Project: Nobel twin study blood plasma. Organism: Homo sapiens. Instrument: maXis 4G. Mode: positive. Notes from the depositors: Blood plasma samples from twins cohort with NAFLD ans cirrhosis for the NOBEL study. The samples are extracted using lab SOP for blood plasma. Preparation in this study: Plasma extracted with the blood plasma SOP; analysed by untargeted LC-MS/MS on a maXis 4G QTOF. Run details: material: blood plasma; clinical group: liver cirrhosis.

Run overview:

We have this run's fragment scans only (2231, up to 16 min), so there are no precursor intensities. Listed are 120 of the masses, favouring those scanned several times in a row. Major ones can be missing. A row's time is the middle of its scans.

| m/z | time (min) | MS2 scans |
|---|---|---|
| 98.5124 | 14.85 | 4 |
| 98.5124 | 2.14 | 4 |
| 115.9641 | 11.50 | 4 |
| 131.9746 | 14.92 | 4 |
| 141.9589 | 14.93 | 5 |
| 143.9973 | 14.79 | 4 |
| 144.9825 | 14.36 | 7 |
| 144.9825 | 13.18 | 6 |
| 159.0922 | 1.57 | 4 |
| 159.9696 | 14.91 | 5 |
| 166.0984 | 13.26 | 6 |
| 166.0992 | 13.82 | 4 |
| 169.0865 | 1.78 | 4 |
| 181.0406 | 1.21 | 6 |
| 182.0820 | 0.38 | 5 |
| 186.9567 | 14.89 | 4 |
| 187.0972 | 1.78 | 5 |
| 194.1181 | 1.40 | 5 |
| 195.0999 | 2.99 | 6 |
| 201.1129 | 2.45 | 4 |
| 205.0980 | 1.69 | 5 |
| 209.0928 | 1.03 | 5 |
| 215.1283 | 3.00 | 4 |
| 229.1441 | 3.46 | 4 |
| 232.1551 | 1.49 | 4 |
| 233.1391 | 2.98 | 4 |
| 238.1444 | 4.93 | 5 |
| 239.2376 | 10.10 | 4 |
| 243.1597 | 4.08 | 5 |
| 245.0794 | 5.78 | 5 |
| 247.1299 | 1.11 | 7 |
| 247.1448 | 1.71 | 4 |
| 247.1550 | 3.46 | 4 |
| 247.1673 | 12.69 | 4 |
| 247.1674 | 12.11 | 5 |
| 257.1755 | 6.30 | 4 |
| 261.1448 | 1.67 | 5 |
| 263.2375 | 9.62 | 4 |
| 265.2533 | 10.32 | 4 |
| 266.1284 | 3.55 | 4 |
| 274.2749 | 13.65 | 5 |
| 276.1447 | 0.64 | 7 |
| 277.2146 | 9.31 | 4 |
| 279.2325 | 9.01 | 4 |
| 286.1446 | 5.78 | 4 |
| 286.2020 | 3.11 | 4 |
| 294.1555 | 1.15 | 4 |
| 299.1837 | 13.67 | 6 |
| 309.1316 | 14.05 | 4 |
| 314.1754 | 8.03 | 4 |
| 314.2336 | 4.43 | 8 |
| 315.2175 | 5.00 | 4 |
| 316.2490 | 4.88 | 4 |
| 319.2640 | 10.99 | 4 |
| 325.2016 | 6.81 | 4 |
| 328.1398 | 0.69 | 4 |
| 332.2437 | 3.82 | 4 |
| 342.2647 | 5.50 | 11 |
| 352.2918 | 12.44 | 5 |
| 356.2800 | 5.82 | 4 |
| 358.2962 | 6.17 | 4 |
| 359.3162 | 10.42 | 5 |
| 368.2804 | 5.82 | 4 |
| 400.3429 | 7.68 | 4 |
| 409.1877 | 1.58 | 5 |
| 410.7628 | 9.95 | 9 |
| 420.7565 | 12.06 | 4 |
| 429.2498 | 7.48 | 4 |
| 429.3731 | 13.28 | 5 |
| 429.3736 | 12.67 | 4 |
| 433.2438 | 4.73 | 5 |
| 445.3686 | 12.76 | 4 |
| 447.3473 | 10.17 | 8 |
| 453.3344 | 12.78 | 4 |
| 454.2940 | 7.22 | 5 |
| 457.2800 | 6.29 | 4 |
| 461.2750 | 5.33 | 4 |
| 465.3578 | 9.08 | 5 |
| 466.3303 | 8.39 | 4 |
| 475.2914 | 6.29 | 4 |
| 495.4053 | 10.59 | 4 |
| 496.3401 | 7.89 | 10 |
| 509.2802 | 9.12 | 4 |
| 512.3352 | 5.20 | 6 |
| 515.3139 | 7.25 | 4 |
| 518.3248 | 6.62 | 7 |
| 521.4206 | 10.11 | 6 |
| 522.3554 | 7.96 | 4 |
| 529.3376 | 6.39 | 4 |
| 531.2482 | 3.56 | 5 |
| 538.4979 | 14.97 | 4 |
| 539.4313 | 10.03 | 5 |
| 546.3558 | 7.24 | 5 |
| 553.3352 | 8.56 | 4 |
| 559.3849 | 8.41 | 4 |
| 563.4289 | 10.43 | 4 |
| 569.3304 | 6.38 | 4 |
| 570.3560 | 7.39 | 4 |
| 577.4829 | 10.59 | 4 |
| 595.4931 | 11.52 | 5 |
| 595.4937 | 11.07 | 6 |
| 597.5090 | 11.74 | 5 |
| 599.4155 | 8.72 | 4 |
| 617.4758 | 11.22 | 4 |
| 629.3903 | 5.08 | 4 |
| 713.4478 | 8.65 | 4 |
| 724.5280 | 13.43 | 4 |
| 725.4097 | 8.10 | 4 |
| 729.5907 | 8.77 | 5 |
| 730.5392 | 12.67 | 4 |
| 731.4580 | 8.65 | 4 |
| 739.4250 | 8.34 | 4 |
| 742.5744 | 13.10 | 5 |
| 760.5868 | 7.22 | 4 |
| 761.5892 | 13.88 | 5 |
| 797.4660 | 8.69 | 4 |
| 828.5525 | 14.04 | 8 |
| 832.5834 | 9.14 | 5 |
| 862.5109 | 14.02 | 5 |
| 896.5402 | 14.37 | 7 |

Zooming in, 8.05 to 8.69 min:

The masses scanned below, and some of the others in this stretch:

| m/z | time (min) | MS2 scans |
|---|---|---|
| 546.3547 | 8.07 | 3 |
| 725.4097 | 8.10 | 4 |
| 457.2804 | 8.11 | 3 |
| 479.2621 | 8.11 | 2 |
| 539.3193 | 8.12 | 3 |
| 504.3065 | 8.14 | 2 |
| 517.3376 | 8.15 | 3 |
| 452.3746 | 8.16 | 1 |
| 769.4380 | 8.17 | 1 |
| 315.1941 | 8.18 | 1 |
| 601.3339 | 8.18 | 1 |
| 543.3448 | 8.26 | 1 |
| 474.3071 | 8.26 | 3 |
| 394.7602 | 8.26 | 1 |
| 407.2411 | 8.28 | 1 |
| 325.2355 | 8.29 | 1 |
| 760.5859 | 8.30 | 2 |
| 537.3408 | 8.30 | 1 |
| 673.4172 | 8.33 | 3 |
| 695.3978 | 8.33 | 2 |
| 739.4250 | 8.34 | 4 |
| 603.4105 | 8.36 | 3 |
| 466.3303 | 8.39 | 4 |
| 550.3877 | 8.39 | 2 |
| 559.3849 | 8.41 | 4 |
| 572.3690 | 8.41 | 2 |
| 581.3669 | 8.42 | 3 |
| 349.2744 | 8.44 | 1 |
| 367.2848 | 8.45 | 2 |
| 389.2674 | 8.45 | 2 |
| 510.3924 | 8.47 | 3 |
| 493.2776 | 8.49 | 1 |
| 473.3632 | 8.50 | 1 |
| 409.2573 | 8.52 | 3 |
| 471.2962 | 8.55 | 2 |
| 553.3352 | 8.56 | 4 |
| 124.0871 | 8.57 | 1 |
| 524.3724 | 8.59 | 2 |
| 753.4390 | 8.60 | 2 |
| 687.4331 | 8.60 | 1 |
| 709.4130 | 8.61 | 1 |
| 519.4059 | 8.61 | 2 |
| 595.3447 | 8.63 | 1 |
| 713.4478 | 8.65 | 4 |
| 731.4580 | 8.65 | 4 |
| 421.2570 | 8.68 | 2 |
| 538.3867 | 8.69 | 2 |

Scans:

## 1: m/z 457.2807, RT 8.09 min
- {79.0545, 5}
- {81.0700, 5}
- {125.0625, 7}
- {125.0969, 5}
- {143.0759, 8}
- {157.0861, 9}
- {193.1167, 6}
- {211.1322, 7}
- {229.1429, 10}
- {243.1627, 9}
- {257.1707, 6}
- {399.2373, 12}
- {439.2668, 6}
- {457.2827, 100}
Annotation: Ion formula probably C24H41O8+.

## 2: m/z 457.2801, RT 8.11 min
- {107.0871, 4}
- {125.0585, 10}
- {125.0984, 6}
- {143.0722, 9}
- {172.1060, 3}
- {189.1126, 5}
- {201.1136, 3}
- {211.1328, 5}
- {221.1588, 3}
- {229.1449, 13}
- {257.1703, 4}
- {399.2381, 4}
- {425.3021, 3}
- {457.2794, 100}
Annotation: The ion at 229.1449 would be the monomer if this is a proton-bound dimer. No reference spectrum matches. No confident formula.

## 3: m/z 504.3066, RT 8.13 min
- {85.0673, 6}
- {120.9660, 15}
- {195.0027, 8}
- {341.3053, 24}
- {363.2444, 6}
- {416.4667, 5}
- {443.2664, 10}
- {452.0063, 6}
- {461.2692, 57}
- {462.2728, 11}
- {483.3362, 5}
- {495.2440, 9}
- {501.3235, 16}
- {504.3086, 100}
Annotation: Composition C23H48NNaO7P+; not identified further.

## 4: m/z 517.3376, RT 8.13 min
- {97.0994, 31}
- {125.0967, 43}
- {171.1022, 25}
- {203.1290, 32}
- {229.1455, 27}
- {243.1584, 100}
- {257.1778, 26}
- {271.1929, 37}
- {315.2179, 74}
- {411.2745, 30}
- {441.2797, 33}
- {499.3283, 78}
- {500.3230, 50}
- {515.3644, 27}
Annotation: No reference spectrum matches. No confident formula. Mass differences fit H2O to 499.3283. Fragments with one fitting formula: 125.0967 C8H13O+.

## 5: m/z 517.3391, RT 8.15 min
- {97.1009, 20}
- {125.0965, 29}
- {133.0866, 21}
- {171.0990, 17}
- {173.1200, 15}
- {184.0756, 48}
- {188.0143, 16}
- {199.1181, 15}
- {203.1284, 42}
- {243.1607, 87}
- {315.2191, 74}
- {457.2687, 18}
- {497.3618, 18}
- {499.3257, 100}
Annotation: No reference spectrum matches. No confident formula. Fragments with one fitting formula: 133.0866 C6H13O3+, 97.1009 C7H13+.

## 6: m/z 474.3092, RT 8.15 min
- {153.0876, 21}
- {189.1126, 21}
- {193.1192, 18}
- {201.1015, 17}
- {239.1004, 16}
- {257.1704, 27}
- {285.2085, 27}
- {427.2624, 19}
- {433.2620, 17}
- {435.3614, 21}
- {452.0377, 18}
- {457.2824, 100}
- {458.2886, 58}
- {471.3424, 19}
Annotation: Ion formula probably C25H40N5O4+. Estimated probability 0.53.
Peaks: 458.2886 = C25H38N4O4+• | 457.2824 = C25H37N4O4+ (loss of NH3) | 201.1015 = C10H11N5+• | 193.1192 = C7H17N2O4+ | 189.1126 = C9H17O4+ | 153.0876 = C4H13N2O4+

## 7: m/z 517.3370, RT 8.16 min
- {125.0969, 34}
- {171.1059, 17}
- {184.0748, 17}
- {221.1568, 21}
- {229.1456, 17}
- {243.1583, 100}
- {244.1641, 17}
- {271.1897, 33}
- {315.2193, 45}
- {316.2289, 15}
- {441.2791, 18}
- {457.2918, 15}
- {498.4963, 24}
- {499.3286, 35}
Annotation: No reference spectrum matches. No confident formula. Mass differences fit H2O to 499.3286. Fragments with one fitting formula: 125.0969 C8H13O+.

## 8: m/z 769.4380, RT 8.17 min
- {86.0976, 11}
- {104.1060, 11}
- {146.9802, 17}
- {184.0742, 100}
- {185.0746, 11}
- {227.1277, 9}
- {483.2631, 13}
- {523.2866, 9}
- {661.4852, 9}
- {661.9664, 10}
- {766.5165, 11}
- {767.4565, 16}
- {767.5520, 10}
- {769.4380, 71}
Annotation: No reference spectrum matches. No confident formula. Fragments with one fitting formula: 86.0976 C5H12N+.

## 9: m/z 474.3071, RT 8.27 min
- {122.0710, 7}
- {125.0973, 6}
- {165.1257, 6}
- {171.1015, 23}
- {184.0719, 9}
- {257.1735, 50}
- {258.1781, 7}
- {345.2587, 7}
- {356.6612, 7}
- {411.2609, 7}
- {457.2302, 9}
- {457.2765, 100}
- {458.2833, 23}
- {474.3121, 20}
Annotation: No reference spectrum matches. No confident formula. Fragments with one fitting formula: 125.0973 C8H13O+, 122.0710 C6H8N3+.

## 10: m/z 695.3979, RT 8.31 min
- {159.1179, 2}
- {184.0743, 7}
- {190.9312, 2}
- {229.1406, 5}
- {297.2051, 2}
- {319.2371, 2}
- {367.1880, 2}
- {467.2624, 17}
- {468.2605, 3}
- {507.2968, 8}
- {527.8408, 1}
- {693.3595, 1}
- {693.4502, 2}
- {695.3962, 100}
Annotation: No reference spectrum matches. No confident formula. Fragments with one fitting formula: 159.1179 C12H15+.

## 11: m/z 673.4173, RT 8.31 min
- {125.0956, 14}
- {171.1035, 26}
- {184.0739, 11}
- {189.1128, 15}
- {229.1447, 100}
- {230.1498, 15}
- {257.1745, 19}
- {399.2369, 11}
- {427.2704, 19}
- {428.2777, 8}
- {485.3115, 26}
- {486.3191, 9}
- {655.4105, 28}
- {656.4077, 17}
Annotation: Ion formula probably C35H61O12+. Estimated probability 0.67.
Peaks: 655.4105 = C35H59O11+ (loss of H2O) | 485.3115 = C26H45O8+ | 427.2704 = C23H39O7+ | 399.2369 = C21H35O7+ | 257.1745 = C14H25O4+ | 229.1447 = C12H21O4+ | 189.1128 = C9H17O4+ | 125.0956 = C8H13O+

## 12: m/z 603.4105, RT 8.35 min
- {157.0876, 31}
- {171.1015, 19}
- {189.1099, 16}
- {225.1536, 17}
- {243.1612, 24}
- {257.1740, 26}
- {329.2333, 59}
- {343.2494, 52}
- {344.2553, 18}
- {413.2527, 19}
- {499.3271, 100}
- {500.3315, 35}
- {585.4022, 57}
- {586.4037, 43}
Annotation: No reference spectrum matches. No confident formula. Mass differences fit H2O to 585.4022.

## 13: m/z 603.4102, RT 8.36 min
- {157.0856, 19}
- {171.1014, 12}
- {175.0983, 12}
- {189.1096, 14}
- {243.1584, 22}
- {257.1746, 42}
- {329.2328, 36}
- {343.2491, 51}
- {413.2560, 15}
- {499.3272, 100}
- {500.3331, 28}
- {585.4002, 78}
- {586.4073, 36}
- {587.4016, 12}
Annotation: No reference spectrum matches. No confident formula. Mass differences fit H2O to 585.4002.

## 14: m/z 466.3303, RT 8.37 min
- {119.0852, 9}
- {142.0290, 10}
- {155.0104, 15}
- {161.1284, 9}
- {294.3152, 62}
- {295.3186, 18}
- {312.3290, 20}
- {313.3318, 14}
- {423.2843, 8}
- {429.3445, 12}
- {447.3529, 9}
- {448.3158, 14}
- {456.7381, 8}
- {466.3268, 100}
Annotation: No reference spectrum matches. No confident formula. Fragments with one fitting formula: 119.0852 C9H11+.

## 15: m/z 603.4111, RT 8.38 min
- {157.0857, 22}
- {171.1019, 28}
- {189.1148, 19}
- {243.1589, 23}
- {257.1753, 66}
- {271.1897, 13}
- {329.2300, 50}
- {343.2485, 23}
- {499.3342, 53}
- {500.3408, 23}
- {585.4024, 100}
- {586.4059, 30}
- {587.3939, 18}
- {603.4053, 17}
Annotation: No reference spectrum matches. No confident formula. Mass differences fit H2O to 585.4024.

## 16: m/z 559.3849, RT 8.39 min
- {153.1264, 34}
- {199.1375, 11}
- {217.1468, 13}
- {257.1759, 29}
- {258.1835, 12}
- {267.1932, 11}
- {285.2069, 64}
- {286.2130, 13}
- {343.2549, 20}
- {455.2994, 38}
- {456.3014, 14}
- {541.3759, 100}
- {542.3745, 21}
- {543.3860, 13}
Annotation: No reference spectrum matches. No confident formula. Mass differences fit H2O to 541.3759.

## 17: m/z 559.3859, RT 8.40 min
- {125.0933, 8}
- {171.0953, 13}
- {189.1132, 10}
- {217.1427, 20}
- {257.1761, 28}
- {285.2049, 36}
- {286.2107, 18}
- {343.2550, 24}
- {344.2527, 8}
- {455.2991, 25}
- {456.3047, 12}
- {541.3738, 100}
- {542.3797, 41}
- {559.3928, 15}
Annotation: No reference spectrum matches. No confident formula. Mass differences fit H2O to 541.3738.

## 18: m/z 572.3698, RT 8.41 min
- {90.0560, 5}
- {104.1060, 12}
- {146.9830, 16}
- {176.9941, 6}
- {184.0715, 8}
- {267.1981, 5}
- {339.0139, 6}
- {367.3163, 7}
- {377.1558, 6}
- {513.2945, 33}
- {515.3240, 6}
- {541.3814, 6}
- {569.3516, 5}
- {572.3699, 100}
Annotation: Likely formula C28H56NO7P ([M+Na]+, ion C28H56NNaO7P+).

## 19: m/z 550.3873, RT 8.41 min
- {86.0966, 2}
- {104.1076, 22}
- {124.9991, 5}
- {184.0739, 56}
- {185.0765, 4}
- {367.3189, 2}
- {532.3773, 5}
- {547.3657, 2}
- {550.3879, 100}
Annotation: Comes out with scan 18, and the two masses fit one molecule, C28H56NO7P, as [M+Na]+ there and [M+H]+ here. Fragments are those of a lysophosphatidylcholine. Mass fits LPC 20:1, C28H56NO7P, as [M+H]+.
Peaks: 550.3879 = C28H57NO7P+ precursor | 532.3773 = C28H55NO6P+ (loss of H2O) | 184.0739 = C5H15NO4P+ | 104.1076 = C5H14NO+

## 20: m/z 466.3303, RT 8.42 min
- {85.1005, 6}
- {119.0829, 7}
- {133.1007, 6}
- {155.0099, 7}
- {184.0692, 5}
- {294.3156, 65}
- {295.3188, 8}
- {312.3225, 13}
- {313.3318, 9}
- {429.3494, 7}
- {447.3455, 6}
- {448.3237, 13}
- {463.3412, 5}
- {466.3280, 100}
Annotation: Likely the lipid LPE O-18:1 (C23H48NO6P, [M+H]+). Estimated probability 0.74.
Peaks: 466.3280 = C23H49NO6P+ precursor | 294.3156 = C20H40N+ | 155.0099 = C3H8O5P+ | 133.1007 = C10H13+ | 85.1005 = C6H13+

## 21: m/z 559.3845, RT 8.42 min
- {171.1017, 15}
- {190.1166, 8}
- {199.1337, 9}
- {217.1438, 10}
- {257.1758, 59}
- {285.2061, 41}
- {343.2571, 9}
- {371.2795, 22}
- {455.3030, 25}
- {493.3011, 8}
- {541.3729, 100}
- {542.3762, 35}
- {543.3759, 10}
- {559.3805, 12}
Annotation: Best formula C30H54O9 as [M+H]+; not identified further.
Peaks: 559.3805 = C30H55O9+ precursor | 541.3729 = C30H53O8+ (loss of H2O) | 455.3030 = C25H43O7+ | 371.2795 = C21H39O5+ | 285.2061 = C16H29O4+ | 257.1758 = C14H25O4+ | 217.1438 = C11H21O4+ | 199.1337 = C11H19O3+ | 171.1017 = C9H15O3+

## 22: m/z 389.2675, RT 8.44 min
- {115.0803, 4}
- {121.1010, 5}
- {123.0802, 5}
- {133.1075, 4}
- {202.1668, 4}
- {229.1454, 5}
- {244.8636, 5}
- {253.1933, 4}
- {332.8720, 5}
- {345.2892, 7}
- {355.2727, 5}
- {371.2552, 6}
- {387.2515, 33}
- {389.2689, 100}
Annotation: Composition C22H38NaO4+; not identified further. This ion alone may not settle the call.

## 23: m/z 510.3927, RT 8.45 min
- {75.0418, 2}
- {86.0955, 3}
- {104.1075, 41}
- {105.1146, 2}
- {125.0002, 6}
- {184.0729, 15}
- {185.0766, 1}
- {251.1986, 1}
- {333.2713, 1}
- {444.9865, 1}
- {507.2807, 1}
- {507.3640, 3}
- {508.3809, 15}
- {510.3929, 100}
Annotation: Tentatively the lipid LPC O-18:0 (C26H56NO6P, [M+H]+). A better scan would help confirm this. Estimated probability 0.53.
Peaks: 510.3929 = C26H57NO6P+ precursor | 184.0729 = C5H15NO4P+ | 125.0002 = C2H6O4P+ | 104.1075 = C5H14NO+

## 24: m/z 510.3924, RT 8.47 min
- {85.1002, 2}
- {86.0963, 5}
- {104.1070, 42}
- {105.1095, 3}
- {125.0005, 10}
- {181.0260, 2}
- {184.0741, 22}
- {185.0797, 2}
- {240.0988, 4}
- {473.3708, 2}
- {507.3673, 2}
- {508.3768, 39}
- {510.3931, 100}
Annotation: Likely formula C26H56NO6P ([M+H]+, ion C26H57NO6P+). Estimated probability 0.97. Likely class: Glycerophospholipids.
Peaks: 510.3931 = C26H57NO6P+ precursor | 184.0741 = C5H15NO4P+ | 181.0260 = C5H10O5P+ | 125.0005 = C2H6O4P+ | 104.1070 = C5H14NO+ | 86.0963 = C5H12N+

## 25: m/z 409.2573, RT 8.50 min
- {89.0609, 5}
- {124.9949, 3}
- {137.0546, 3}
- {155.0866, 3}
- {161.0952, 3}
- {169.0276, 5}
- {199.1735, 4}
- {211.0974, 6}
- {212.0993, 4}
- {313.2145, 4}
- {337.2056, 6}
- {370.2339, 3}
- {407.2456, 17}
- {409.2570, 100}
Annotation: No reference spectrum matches. No confident formula. Fragments with one fitting formula: 155.0866 C12H11+.

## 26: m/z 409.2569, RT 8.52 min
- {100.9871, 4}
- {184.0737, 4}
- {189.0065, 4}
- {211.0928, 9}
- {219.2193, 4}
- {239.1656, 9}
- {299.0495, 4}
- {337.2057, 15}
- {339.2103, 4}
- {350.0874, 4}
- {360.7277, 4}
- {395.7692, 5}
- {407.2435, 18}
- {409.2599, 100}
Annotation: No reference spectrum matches. No confident formula.

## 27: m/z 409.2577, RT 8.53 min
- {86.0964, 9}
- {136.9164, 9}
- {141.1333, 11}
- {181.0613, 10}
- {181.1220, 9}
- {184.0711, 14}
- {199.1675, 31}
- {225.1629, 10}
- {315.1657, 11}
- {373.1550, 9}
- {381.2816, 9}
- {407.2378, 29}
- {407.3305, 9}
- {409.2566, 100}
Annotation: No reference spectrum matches. No confident formula. Fragments with one fitting formula: 86.0964 C5H12N+.

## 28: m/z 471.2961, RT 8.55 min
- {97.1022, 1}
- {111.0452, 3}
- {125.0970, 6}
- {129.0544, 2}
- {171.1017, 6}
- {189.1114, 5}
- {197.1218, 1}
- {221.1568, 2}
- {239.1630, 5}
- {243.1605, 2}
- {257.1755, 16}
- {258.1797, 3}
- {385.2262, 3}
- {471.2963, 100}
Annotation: Ion formula probably C25H43O8+. Estimated probability 0.54.
Peaks: 471.2963 = C25H43O8+ precursor | 257.1755 = C14H25O4+ | 243.1605 = C13H23O4+ | 171.1017 = C9H15O3+ | 129.0544 = C6H9O3+ | 125.0970 = C8H13O+ | 111.0452 = C6H7O2+ | 97.1022 = C7H13+

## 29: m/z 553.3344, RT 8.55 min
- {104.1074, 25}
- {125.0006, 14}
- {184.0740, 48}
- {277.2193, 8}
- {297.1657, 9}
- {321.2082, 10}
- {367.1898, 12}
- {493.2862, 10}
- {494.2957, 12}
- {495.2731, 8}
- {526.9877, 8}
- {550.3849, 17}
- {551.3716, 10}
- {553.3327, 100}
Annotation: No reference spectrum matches. No confident formula. Fragments with one fitting formula: 104.1074 C5H14NO+.

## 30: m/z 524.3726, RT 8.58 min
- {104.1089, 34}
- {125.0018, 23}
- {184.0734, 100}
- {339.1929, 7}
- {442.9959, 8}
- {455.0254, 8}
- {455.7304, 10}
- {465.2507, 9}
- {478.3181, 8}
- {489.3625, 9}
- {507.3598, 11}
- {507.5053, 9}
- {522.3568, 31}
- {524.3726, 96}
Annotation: Composition C26H55NO7P+; not identified further.

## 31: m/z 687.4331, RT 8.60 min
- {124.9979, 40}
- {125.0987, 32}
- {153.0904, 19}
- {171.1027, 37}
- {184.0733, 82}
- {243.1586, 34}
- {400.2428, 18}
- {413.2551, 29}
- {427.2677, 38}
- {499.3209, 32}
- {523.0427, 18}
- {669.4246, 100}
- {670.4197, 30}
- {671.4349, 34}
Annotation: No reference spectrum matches. No confident formula. Mass differences fit H2O to 669.4246. Fragments with one fitting formula: 171.1027 C9H15O3+.

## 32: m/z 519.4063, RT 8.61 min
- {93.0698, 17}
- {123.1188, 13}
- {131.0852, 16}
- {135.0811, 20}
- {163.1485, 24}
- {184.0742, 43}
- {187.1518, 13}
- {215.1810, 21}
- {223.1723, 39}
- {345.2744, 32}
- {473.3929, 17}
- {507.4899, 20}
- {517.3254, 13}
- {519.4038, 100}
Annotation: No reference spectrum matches. No confident formula. Fragments with one fitting formula: 163.1485 C12H19+, 135.0811 C9H11O+, 131.0852 C10H11+, 93.0698 C7H9+.

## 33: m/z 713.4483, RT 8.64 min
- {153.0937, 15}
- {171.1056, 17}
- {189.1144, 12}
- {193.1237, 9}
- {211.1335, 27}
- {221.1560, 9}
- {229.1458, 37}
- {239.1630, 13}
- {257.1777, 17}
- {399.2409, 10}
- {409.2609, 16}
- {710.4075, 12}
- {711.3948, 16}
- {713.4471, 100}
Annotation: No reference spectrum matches. No confident formula.

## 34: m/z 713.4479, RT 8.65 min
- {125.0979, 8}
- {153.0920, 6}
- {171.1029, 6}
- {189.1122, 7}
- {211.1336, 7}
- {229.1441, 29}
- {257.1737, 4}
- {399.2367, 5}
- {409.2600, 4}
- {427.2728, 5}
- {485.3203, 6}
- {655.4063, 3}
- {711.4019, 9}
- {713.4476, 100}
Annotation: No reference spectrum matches. No confident formula. Fragments with one fitting formula: 171.1029 C9H15O3+.

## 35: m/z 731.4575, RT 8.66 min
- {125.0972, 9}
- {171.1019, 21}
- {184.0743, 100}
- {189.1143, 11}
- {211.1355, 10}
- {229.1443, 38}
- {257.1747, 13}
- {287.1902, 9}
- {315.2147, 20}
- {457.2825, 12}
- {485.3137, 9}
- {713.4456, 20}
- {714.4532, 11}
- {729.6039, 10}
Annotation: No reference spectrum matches. No confident formula. Mass differences fit H2O to 713.4456. Fragments with one fitting formula: 125.0972 C8H13O+.

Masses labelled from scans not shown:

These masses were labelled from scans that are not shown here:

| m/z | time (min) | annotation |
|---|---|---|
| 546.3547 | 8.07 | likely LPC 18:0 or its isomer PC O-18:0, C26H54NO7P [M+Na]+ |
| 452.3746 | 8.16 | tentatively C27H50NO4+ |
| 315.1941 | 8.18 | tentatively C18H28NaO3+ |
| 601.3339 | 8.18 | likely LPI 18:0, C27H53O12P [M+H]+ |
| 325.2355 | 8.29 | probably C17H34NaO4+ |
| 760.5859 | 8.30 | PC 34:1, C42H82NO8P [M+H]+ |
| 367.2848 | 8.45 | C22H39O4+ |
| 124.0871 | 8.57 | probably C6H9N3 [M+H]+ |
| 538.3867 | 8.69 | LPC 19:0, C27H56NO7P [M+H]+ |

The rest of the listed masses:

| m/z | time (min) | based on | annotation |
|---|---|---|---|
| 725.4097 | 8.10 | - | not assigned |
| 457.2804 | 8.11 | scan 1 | tentatively C24H41O8+ |
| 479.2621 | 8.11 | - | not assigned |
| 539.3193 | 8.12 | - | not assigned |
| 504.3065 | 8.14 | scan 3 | probably C23H48NNaO7P+ |
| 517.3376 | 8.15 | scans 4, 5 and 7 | not assigned |
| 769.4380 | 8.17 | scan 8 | not assigned |
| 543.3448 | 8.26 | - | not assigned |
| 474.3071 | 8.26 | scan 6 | tentatively C25H40N5O4+ |
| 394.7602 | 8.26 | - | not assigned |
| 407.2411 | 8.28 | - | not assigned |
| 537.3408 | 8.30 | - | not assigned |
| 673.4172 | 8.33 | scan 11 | tentatively C35H61O12+ |
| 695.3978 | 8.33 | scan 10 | not assigned |
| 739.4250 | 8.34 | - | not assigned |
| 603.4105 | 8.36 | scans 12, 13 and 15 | not assigned |
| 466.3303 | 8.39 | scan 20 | likely LPE O-18:1, C23H48NO6P [M+H]+ |
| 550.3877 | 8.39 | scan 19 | LPC 20:1, C28H56NO7P [M+H]+ |
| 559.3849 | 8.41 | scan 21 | probably C30H54O9 [M+H]+ |
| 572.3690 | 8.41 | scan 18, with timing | probably [M+Na]+ of the molecule that gives 550.3877 (LPC 20:1) |
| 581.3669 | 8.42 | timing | probably [M+Na]+ of the molecule that gives 559.3849 (C30H54O9) |
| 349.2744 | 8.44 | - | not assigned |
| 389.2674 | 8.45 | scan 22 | probably C22H38NaO4+ |
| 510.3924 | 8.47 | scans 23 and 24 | tentatively LPC O-18:0, C26H56NO6P [M+H]+ |
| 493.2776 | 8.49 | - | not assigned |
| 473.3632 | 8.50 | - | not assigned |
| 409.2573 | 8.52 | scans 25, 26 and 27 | not assigned |
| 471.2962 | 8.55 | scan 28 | tentatively C25H43O8+ |
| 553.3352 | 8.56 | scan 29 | not assigned |
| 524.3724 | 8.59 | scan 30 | probably C26H55NO7P+ |
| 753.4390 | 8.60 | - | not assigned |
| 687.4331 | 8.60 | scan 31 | not assigned |
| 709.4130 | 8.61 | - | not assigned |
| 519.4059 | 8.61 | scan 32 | not assigned |
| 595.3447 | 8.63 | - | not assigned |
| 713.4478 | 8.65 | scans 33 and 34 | not assigned |
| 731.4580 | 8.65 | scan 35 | not assigned |
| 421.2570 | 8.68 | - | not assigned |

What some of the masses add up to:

- At 8.39 min, 2 masses probably come from one molecule, LPC 20:1 (C28H56NO7P): 550.3877 [M+H]+ and 572.3690 [M+Na]+.
- At 8.41 min, 2 masses probably come from one molecule, C30H54O9: 559.3849 [M+H]+ and 581.3669 [M+Na]+.